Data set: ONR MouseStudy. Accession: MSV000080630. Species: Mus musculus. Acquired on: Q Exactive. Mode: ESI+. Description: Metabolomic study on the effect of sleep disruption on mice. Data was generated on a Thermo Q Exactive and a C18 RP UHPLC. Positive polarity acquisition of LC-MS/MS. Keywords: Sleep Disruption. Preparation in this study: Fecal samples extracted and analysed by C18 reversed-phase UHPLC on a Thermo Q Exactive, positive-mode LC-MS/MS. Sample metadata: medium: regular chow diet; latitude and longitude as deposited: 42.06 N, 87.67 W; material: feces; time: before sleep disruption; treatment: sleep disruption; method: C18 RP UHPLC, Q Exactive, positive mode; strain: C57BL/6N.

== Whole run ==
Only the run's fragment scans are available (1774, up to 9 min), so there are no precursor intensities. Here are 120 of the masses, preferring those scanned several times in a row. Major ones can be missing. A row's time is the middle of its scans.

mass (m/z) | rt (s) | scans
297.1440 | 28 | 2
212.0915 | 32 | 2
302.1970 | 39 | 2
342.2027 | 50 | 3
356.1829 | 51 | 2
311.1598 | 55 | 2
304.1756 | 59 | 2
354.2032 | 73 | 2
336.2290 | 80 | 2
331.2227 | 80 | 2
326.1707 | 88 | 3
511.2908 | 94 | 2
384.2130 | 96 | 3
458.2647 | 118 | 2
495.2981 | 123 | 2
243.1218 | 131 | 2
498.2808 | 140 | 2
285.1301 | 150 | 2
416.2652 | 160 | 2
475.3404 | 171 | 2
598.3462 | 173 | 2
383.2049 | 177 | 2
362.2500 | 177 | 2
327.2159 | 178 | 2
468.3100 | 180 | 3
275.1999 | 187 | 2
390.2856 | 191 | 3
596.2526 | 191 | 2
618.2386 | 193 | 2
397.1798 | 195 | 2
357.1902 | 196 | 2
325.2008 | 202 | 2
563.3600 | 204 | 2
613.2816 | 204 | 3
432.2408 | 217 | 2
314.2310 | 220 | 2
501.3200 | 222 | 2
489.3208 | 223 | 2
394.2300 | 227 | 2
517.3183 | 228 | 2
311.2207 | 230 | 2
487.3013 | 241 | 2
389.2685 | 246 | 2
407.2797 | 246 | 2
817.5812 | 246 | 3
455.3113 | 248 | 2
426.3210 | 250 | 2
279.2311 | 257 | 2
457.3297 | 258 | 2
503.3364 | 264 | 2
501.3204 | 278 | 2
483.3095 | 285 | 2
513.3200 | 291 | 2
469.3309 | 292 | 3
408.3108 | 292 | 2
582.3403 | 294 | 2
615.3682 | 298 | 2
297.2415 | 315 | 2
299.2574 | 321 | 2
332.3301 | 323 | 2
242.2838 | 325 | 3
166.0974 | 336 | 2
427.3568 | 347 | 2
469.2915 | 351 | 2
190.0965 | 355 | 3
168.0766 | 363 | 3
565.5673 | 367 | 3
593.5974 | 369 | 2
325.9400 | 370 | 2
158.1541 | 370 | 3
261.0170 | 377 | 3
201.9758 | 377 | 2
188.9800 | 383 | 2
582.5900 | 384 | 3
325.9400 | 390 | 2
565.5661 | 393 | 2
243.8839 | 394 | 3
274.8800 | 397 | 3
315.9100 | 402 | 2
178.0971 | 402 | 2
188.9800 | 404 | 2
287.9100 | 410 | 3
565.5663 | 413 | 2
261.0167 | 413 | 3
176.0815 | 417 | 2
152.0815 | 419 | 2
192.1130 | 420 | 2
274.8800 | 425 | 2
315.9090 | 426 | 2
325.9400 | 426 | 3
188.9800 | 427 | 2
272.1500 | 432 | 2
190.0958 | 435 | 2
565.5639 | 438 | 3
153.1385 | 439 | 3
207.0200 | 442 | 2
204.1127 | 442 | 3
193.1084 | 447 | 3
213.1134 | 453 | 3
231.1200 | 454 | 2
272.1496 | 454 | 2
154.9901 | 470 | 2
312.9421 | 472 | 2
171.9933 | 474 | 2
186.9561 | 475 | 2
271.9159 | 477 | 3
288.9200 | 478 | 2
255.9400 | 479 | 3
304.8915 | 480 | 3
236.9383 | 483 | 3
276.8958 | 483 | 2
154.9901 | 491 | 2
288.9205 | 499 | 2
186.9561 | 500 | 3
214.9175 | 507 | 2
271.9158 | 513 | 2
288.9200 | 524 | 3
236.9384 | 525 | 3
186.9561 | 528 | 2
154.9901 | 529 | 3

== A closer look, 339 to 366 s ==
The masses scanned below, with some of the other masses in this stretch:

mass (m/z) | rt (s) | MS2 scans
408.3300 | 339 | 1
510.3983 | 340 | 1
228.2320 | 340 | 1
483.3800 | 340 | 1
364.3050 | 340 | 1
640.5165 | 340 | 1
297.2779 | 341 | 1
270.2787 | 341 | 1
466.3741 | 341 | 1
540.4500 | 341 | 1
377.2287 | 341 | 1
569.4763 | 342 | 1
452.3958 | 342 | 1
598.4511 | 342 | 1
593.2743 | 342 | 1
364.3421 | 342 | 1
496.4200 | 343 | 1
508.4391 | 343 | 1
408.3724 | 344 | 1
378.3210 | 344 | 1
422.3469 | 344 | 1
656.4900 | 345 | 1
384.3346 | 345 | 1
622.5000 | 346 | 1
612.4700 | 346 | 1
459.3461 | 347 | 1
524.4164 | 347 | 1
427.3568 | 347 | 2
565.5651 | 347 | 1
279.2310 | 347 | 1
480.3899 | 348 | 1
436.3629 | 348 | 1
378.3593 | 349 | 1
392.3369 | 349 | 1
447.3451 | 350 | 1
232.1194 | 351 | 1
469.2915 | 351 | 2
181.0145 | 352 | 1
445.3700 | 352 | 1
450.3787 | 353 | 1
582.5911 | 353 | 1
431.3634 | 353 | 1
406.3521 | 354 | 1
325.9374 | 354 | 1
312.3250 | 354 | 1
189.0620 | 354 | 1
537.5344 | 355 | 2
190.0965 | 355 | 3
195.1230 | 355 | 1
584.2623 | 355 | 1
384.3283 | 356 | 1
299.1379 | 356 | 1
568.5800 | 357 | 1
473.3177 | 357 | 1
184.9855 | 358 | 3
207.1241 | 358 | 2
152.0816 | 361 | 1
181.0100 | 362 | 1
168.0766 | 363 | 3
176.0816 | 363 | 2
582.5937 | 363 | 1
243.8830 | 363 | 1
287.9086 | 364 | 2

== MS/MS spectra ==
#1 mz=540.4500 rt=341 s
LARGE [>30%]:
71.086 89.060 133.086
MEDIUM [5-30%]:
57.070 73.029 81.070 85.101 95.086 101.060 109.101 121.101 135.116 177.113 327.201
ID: Likely formula C28H58O8 ([M+NH4]+, ion C28H62NO8+). (p = 0.93).
Chance of each structure for C28H58O8 [M+NH4]+: CCCCCCCCCCCCCCOCCOCCOCCOCCOCCOCCOCCO, p=53%; other, p=47%
Peaks: 327.201 C14H31O8+; 135.116 C10H15+; 109.101 C8H13+; 101.060 C5H9O2+; 95.086 C7H11+; 85.101 C6H13+; 81.070 C6H9+; 73.029 C3H5O2+; 71.086 C5H11+; 57.070 C4H9+

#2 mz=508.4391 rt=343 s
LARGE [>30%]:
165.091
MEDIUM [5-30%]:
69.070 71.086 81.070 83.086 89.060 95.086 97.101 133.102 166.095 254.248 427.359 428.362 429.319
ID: Likely formula C31H54O4 ([M+NH4]+, ion C31H58NO4+). A better scan would help confirm this. (p = 0.77).
Peaks: 427.359 C29H47O2+; 254.248 C16H32NO+; 165.091 C10H13O2+; 133.102 C10H13+; 97.101 C7H13+; 95.086 C7H11+; 83.086 C6H11+; 81.070 C6H9+; 71.086 C5H11+; 69.070 C5H9+

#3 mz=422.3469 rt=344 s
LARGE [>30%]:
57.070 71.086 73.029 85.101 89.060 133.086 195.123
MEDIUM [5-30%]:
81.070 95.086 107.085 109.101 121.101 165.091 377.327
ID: Likely formula C22H44O6 ([M+NH4]+, ion C22H48NO6+). A better scan would help confirm this. (p = 0.87).
Chance of each structure for C22H44O6 [M+NH4]+: CCCCCCCCCCCCCOCCOCCOCCOCCOC=O (in silico), p=16%; other, p=84%
Peaks: 377.327 C21H45O5+ (loss of CH3NO); 195.123 C8H19O5+; 165.091 C10H13O2+; 109.101 C8H13+; 107.085 C8H11+; 95.086 C7H11+; 85.101 C6H13+; 81.070 C6H9+; 73.029 C3H5O2+; 71.086 C5H11+; 57.070 C4H9+

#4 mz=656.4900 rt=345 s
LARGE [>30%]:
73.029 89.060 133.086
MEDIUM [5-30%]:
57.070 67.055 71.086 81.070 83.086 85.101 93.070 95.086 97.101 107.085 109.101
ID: Likely formula C33H66O11 ([M+NH4]+, ion C33H70NO11+). A better scan would help confirm this. (p = 0.82).
Chance of each structure for C33H66O11 [M+NH4]+: CCCCCCCCCCCCCOCCOCCOCCOCCOCCOCCOCCOCCOCCC(=O)OC, p=4%; CCCCCCCCCCCCCOCCOCCOCCOCCOCCOCCOCCOCCOCCOC(C)=O, p=4%; CCCCCCCCCCOCCOCCOCCOCCOCCOCCOCCOCCOCCC(=O)OC(C)(C)C, p=3%; other, p=89%
Peaks: 133.086 C6H13O3+; 109.101 C8H13+; 107.085 C8H11+; 97.101 C7H13+; 95.086 C7H11+; 93.070 C7H9+; 89.060 C4H9O2+; 85.101 C6H13+; 83.086 C6H11+; 81.070 C6H9+; 73.029 C3H5O2+; 71.086 C5H11+; 67.055 C5H7+; 57.070 C4H9+

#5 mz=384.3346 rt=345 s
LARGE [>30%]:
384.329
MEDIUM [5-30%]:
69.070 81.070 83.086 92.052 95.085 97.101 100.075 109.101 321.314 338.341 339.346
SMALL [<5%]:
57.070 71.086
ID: Fragments with one fitting formula: 109.101 C8H13+, 97.101 C7H13+, 95.085 C7H11+, 83.086 C6H11+, 81.070 C6H9+, 71.086 C5H11+, 69.070 C5H9+, 57.070 C4H9+. No formula scored well. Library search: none.

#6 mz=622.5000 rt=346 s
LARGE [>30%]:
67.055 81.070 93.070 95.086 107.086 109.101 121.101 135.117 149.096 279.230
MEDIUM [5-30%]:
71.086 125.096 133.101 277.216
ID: Fragments with one fitting formula: 135.117 C10H15+, 133.101 C10H13+, 109.101 C8H13+, 107.086 C8H11+, 95.086 C7H11+, 93.070 C7H9+, 81.070 C6H9+, 71.086 C5H11+, 67.055 C5H7+. Ranked ion formulas (unconfirmed): C37H68NO6+, score 0.21. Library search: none.

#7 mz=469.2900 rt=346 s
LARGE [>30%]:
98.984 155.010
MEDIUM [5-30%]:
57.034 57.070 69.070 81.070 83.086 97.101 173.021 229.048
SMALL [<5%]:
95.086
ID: Likely the lipid LPG O-16:1 (C22H45O8P, [M+H]+). A better scan would help confirm this. (p = 0.80).
Peaks: 173.021 C3H10O6P+; 155.010 C3H8O5P+; 98.984 H4O4P+; 97.101 C7H13+; 95.086 C7H11+; 83.086 C6H11+; 81.070 C6H9+; 69.070 C5H9+; 57.070 C4H9+; 57.034 C3H5O+

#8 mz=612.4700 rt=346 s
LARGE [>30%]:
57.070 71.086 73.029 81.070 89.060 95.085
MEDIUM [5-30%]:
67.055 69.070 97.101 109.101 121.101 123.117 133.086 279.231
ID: Likely formula C31H62O10 ([M+NH4]+, ion C31H66NO10+). A better scan would help confirm this. (p = 0.89).
Peaks: 279.231 C18H31O2+; 133.086 C6H13O3+; 123.117 C9H15+; 109.101 C8H13+; 97.101 C7H13+; 95.085 C7H11+; 89.060 C4H9O2+; 81.070 C6H9+; 73.029 C3H5O2+; 71.086 C5H11+; 69.070 C5H9+; 67.055 C5H7+; 57.070 C4H9+

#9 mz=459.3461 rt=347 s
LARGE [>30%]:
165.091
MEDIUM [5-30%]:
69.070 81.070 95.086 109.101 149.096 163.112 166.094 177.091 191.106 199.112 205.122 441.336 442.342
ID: Likely formula C29H46O4 ([M+H]+, ion C29H47O4+). (p = 0.73).
Chance of each structure for C29H46O4 [M+H]+: CC(=CCCC(C)CCCC(C)CCCC1(C)CCc2c(C)c(O)c(C)c(C)c2O1)C(=O)O (in silico), p=14%; Cc1c(C)c2c(c(C=O)c1O)CCC(C)(C(=O)CCC(C)CCCC(C)CCCC(C)C)O2, p=10%; other, p=76%
Peaks: 441.336 C29H45O3+ (loss of H2O); 205.122 C13H17O2+; 199.112 C14H15O+; 191.106 C12H15O2+; 177.091 C11H13O2+; 165.091 C10H13O2+; 163.112 C11H15O+; 149.096 C10H13O+; 109.101 C8H13+; 95.086 C7H11+; 81.070 C6H9+; 69.070 C5H9+

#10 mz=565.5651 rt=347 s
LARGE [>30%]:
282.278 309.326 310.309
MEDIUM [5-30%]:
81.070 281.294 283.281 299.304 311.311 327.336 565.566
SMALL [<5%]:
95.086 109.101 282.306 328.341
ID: [M+H]+ of C36H72N2O2; probably N-[2-(hexadecanoylamino)ethyl]octadecanamide, CCCCCCCCCCCCCCCCCC(=O)NCCNC(=O)CCCCCCCCCCCCCCC or a near isomer. (p = 0.73). Class: Fatty Acyls.
Peaks: 565.566 C36H73N2O2+ precursor; 327.336 C20H43N2O+; 310.309 C20H40NO+; 309.326 C20H41N2+; 299.304 C18H39N2O+; 282.278 C18H36NO+; 281.294 C18H37N2+; 109.101 C8H13+; 95.086 C7H11+; 81.070 C6H9+

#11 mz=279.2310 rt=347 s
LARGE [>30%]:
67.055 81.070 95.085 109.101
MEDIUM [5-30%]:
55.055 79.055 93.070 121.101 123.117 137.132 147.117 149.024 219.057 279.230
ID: Ion formula C18H31O2+; adduct and structure open. (p = 1.00).
Peaks: 279.230 C18H31O2+ precursor; 147.117 C11H15+ (loss of C7H16O2); 137.132 C10H17+ (loss of C8H14O2); 123.117 C9H15+ (loss of C9H16O2); 109.101 C8H13+ (loss of C10H18O2); 95.085 C7H11+ (loss of C11H20O2); 93.070 C7H9+ (loss of C11H22O2); 81.070 C6H9+ (loss of C12H22O2); 79.055 C6H7+; 67.055 C5H7+; 55.055 C4H7+

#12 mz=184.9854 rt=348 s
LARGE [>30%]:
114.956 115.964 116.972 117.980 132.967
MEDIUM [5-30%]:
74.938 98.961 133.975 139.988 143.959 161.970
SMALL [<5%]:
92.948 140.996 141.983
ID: Reads as inorganic or metal-containing ion. (p = 0.80)

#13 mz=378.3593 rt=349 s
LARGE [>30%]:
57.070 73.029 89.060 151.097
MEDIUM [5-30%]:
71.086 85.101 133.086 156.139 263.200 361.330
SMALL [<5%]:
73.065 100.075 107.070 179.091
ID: Tentatively 2-[2-(2-pentadecoxyethoxy)ethoxy]ethanol, CCCCCCCCCCCCCCCOCCOCCOCCO or a related isomer (C21H44O4, [M+NH4]+). (p = 0.70).
Peaks: 361.330 C21H45O4+ (loss of NH3); 156.139 C9H18NO+; 151.097 C6H15O4+; 107.070 C4H11O3+; 85.101 C6H13+; 73.029 C3H5O2+; 71.086 C5H11+; 57.070 C4H9+

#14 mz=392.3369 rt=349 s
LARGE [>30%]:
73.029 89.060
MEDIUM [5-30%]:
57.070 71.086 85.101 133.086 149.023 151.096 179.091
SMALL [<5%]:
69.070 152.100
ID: Likely formula C21H42O5 ([M+NH4]+, ion C21H46NO5+). (p = 0.77).
Chance of each structure for C21H42O5 [M+NH4]+: CCCCCCCCCCCCCCOCCOCCOCCOC=O (in silico), p=19%; other, p=81%
Peaks: 179.091 C7H15O5+; 151.096 C6H15O4+; 85.101 C6H13+; 73.029 C3H5O2+; 71.086 C5H11+; 57.070 C4H9+

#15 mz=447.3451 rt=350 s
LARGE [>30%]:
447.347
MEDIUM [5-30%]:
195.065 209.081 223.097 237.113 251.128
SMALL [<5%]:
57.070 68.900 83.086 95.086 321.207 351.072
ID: Ion formula probably C28H47O4+. A better scan would help confirm this. (p = 0.85).
Peaks: 447.347 C28H47O4+ precursor; 321.207 C19H29O4+ (loss of C9H18); 251.128 C14H19O4+ (loss of C14H28); 237.113 C13H17O4+; 223.097 C12H15O4+; 209.081 C11H13O4+; 195.065 C10H11O4+; 95.086 C7H11+; 83.086 C6H11+; 57.070 C4H9+

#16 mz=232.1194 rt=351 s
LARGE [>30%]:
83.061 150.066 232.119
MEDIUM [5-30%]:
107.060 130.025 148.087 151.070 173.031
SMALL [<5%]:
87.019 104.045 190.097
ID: Likely formula C11H13N5O ([M+H]+, ion C11H14N5O+). (p = 0.84).
Peaks: 232.119 C11H14N5O+ precursor; 150.066 C7H8N3O+ (loss of C4H6N2); 148.087 C8H10N3+ (loss of C3H4N2O); 107.060 C6H7N2+ (loss of C5H7N3O); 83.061 C4H7N2+ (loss of C7H7N3O)

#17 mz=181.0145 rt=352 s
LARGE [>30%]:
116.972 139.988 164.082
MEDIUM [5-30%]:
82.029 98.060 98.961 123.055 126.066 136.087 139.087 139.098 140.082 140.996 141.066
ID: Likely nickel adduct ion: NiC6H9N3+. (p = 0.54)

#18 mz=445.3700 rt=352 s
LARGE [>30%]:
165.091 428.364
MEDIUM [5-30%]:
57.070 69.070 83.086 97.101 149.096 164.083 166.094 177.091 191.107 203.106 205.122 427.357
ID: Likely formula C29H48O3 ([M+H]+, ion C29H49O3+). (p = 0.88).
Chance of each structure for C29H48O3 [M+H]+: Cc1c(C)c2c(c(C)c1O)CC(=O)C(C)(CCCC(C)CCCC(C)CCCC(C)C)O2, p=17%; Cc1c(C)c2c(c(C)c1O)CCC(C)(CCCC(C)CCCC(C)CCCC1(C)CO1)O2 (in silico), p=6%; other, p=77%
Peaks: 427.357 C29H47O2+ (loss of H2O); 205.122 C13H17O2+; 203.106 C13H15O2+; 191.107 C12H15O2+; 177.091 C11H13O2+; 165.091 C10H13O2+; 149.096 C10H13O+; 97.101 C7H13+; 83.086 C6H11+; 69.070 C5H9+; 57.070 C4H9+

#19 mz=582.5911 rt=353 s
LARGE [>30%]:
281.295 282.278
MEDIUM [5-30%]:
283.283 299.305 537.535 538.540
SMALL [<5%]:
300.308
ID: Ion formula probably C36H76N3O2+. (p = 0.58).
Chance of each structure for C36H72N2O2 [M+NH4]+: N-[2-(hexadecanoylamino)ethyl]octadecanamide, CCCCCCCCCCCCCCCCCC(=O)NCCNC(=O)CCCCCCCCCCCCCCC, p=16%; other, p=84%
Peaks: 537.535 C34H69N2O2+ (loss of C2H7N); 299.305 C18H39N2O+; 282.278 C18H36NO+; 281.295 C18H37N2+

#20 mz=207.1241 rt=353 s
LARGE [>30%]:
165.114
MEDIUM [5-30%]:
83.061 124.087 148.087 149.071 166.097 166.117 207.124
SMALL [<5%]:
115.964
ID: Likely formula C10H14N4O ([M+H]+, ion C10H15N4O+). (p = 0.80).
Peaks: 207.124 C10H15N4O+ precursor; 166.097 C8H12N3O+ (loss of C2H3N); 165.114 C8H13N4+ (loss of C2H2O); 149.071 C8H9N2O+ (loss of C2H6N2); 148.087 C8H10N3+ (loss of C2H5NO); 124.087 C6H10N3+ (loss of C4H5NO); 83.061 C4H7N2+ (loss of C6H8N2O)

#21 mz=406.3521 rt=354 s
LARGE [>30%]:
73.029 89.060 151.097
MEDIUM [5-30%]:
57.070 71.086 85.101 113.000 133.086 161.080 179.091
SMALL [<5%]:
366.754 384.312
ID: Likely formula C22H44O5 ([M+NH4]+, ion C22H48NO5+). (p = 0.92).
Chance of each structure for C22H44O5 [M+NH4]+: CCCCCCCCCCCCCCCOCCOCCOCCOC=O (in silico), p=16%; other, p=84%
Peaks: 179.091 C7H15O5+; 161.080 C7H13O4+; 151.097 C6H15O4+; 85.101 C6H13+; 73.029 C3H5O2+; 71.086 C5H11+; 57.070 C4H9+

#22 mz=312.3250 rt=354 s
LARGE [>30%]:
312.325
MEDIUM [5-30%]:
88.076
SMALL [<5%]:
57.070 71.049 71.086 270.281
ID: Tentatively N-hexadecylbutanamide, CCCCCCCCCCCCCCCCNC(=O)CCC or a related isomer (C20H41NO, [M+H]+). (p = 0.51).
Chance of each structure for C20H41NO [M+H]+: N-hexadecylbutanamide, CCCCCCCCCCCCCCCCNC(=O)CCC, p=35%; N-hexadecyl-2-methylpropanamide, CCCCCCCCCCCCCCCCNC(=O)C(C)C, p=4%; other, p=61%
Peaks: 312.325 C20H42NO+ precursor; 88.076 C4H10NO+; 71.086 C5H11+; 71.049 C4H7O+; 57.070 C4H9+

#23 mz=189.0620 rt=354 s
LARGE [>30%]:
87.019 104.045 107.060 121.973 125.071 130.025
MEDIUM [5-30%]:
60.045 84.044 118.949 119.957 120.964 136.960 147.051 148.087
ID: Likely formula C5H8N4O4 ([M+H]+, ion C5H9N4O4+). (p = 0.97).
Peaks: 130.025 C3H4N3O3+ (loss of C2H5NO); 87.019 C2H3N2O2+ (loss of C3H6N2O2); 84.044 C4H6NO+ (loss of CH3N3O3); 60.045 C2H6NO+ (loss of C3H3N3O3)

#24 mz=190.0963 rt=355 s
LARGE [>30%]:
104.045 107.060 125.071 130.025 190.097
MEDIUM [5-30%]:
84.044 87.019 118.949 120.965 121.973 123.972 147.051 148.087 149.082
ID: Likely formula C10H11N3O ([M+H]+, ion C10H12N3O+).

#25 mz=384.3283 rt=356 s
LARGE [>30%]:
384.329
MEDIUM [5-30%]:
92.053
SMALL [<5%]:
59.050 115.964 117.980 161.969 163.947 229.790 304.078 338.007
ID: Fragments with one fitting formula: 59.050 C3H7O+. Ranked ion formulas (unconfirmed): C23H46NOS+, score 0.09. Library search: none.

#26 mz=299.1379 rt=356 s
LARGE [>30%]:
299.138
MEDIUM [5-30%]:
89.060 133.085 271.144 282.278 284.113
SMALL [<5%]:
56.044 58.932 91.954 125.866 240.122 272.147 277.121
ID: Likely formula C17H18N2O3 ([M+H]+, ion C17H19N2O3+). A better scan would help confirm this. (p = 0.83).
Peaks: 299.138 C17H19N2O3+ precursor; 271.144 C16H19N2O2+ (loss of CO)

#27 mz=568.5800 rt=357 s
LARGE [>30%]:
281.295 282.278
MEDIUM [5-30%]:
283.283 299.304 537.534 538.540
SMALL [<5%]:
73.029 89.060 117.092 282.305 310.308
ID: Tentatively N-[2-(hexadecanoylamino)ethyl]heptadecanamide, CCCCCCCCCCCCCCCCC(=O)NCCNC(=O)CCCCCCCCCCCCCCC or a related isomer (C35H70N2O2, [M+NH4]+). (p = 0.60).
Peaks: 537.534 C34H69N2O2+ (loss of CH5N); 299.304 C18H39N2O+; 282.278 C18H36NO+; 281.295 C18H37N2+

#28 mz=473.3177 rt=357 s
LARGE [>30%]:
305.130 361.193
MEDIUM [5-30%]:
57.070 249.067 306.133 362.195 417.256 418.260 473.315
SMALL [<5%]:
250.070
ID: Likely formula C29H45O3P ([M+H]+, ion C29H46O3P+). (p = 0.94).
Chance of each structure for C29H45O3P [M+H]+: CC(C)(C)c1ccc(OP(C)(=O)Oc2ccc(C(C)(C)C)cc2C(C)(C)C)c(C(C)(C)C)c1, p=25%; bis(2,4-ditert-butylphenyl) methyl phosphite, COP(Oc1ccc(C(C)(C)C)cc1C(C)(C)C)Oc1ccc(C(C)(C)C)cc1C(C)(C)C, p=14%; Cc1cc(C(C)(C)C)c(OP(O)Oc2ccc(C(C)(C)C)cc2C(C)(C)C)c(C(C)(C)C)c1, p=11%; other, p=50%
Peaks: 473.315 C29H46O3P+ precursor; 417.256 C25H38O3P+ (loss of C4H8); 361.193 C21H30O3P+ (loss of C8H16); 305.130 C17H22O3P+ (loss of C12H24); 249.067 C13H14O3P+; 57.070 C4H9+

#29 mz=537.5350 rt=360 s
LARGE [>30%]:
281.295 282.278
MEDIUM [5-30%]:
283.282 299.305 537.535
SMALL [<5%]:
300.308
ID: Tentatively N-[2-(hexadecanoylamino)ethyl]hexadecanamide, CCCCCCCCCCCCCCCC(=O)NCCNC(=O)CCCCCCCCCCCCCCC or a related isomer (C34H68N2O2, [M+H]+). (p = 0.68). Class: Fatty Acyls.
Peaks: 537.535 C34H69N2O2+ precursor; 299.305 C18H39N2O+; 282.278 C18H36NO+; 281.295 C18H37N2+

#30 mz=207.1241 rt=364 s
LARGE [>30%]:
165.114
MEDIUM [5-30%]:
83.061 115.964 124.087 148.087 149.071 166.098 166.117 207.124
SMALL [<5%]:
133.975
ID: Ion formula C10H15N4O+; adduct and structure open. (p = 0.95).
Peaks: 207.124 C10H15N4O+ precursor; 166.098 C8H12N3O+ (loss of C2H3N); 165.114 C8H13N4+ (loss of C2H2O); 149.071 C8H9N2O+ (loss of C2H6N2); 148.087 C8H10N3+ (loss of C2H5NO); 124.087 C6H10N3+ (loss of C4H5NO); 83.061 C4H7N2+ (loss of C6H8N2O)

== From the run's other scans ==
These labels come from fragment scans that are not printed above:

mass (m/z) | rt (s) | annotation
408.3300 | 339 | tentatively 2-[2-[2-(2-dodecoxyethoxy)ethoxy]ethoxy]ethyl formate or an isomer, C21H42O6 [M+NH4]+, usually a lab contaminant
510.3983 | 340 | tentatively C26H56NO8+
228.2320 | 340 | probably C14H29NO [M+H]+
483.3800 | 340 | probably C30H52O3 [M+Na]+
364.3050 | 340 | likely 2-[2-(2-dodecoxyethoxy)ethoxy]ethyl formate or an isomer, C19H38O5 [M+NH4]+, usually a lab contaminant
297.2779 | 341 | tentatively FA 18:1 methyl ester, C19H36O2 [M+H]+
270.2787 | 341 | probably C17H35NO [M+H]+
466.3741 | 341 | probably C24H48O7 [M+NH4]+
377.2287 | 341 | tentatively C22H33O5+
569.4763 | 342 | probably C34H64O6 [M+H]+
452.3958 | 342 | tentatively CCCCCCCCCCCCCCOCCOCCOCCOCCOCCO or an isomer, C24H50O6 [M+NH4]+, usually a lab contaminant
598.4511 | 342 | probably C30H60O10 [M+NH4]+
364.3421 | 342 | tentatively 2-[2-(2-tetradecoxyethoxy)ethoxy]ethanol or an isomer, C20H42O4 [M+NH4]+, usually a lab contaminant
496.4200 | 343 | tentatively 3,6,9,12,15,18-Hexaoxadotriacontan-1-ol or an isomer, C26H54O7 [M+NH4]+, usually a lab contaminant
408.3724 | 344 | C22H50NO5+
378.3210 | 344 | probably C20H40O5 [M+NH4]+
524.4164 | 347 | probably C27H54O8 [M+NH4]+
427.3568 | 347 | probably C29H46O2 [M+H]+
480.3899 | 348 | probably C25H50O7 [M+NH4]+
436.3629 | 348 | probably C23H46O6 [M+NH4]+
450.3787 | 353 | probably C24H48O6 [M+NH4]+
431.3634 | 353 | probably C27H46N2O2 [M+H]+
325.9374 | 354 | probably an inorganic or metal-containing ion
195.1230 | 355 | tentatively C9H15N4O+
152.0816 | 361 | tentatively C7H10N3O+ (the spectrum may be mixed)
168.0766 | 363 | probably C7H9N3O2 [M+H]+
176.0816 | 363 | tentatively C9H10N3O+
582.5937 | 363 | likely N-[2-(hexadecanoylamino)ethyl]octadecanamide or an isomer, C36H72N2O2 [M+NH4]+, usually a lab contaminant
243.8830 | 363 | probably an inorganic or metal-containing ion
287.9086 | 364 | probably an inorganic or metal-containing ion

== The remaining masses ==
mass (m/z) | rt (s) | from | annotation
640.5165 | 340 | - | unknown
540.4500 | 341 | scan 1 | probably C28H58O8 [M+NH4]+
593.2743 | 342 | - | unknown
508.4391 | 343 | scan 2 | probably C31H54O4 [M+NH4]+
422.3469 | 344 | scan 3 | probably C22H44O6 [M+NH4]+
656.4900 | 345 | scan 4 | probably C33H66O11 [M+NH4]+
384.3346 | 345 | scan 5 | unknown
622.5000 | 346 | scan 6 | unknown
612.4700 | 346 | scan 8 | probably C31H62O10 [M+NH4]+
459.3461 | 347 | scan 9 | probably C29H46O4 [M+H]+
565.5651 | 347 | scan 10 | likely N-[2-(hexadecanoylamino)ethyl]octadecanamide or an isomer, C36H72N2O2 [M+H]+, usually a lab contaminant
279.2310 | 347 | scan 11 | C18H31O2+
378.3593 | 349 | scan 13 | tentatively 2-[2-(2-pentadecoxyethoxy)ethoxy]ethanol or an isomer, C21H44O4 [M+NH4]+, usually a lab contaminant
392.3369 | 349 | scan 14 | probably C21H42O5 [M+NH4]+
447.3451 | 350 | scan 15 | tentatively C28H47O4+
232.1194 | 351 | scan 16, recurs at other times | probably C11H13N5O [M+H]+ (perhaps background, or a peak's tail)
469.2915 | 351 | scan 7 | likely LPG O-16:1, C22H45O8P [M+H]+
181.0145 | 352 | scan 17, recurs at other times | probably a nickel adduct ion (perhaps background, or a peak's tail)
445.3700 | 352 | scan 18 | probably C29H48O3 [M+H]+
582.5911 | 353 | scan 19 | tentatively C36H76N3O2+
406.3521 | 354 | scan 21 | probably C22H44O5 [M+NH4]+
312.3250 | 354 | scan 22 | tentatively N-hexadecylbutanamide or an isomer, C20H41NO [M+H]+, usually a lab contaminant
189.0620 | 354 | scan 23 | probably C5H8N4O4 [M+H]+
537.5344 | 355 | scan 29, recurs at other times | tentatively N-[2-(hexadecanoylamino)ethyl]hexadecanamide or an isomer, C34H68N2O2 [M+H]+, usually a lab contaminant (perhaps background, or a peak's tail)
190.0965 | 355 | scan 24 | probably C10H11N3O [M+H]+
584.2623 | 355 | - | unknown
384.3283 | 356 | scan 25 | unknown
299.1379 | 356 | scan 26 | probably C17H18N2O3 [M+H]+
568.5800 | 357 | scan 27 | tentatively N-[2-(hexadecanoylamino)ethyl]heptadecanamide or an isomer, C35H70N2O2 [M+NH4]+, usually a lab contaminant
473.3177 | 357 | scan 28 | probably C29H45O3P [M+H]+
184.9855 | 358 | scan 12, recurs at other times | probably an inorganic or metal-containing ion (perhaps background, or a peak's tail)
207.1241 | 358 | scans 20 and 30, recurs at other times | probably C10H14N4O [M+H]+ (perhaps background, or a peak's tail)
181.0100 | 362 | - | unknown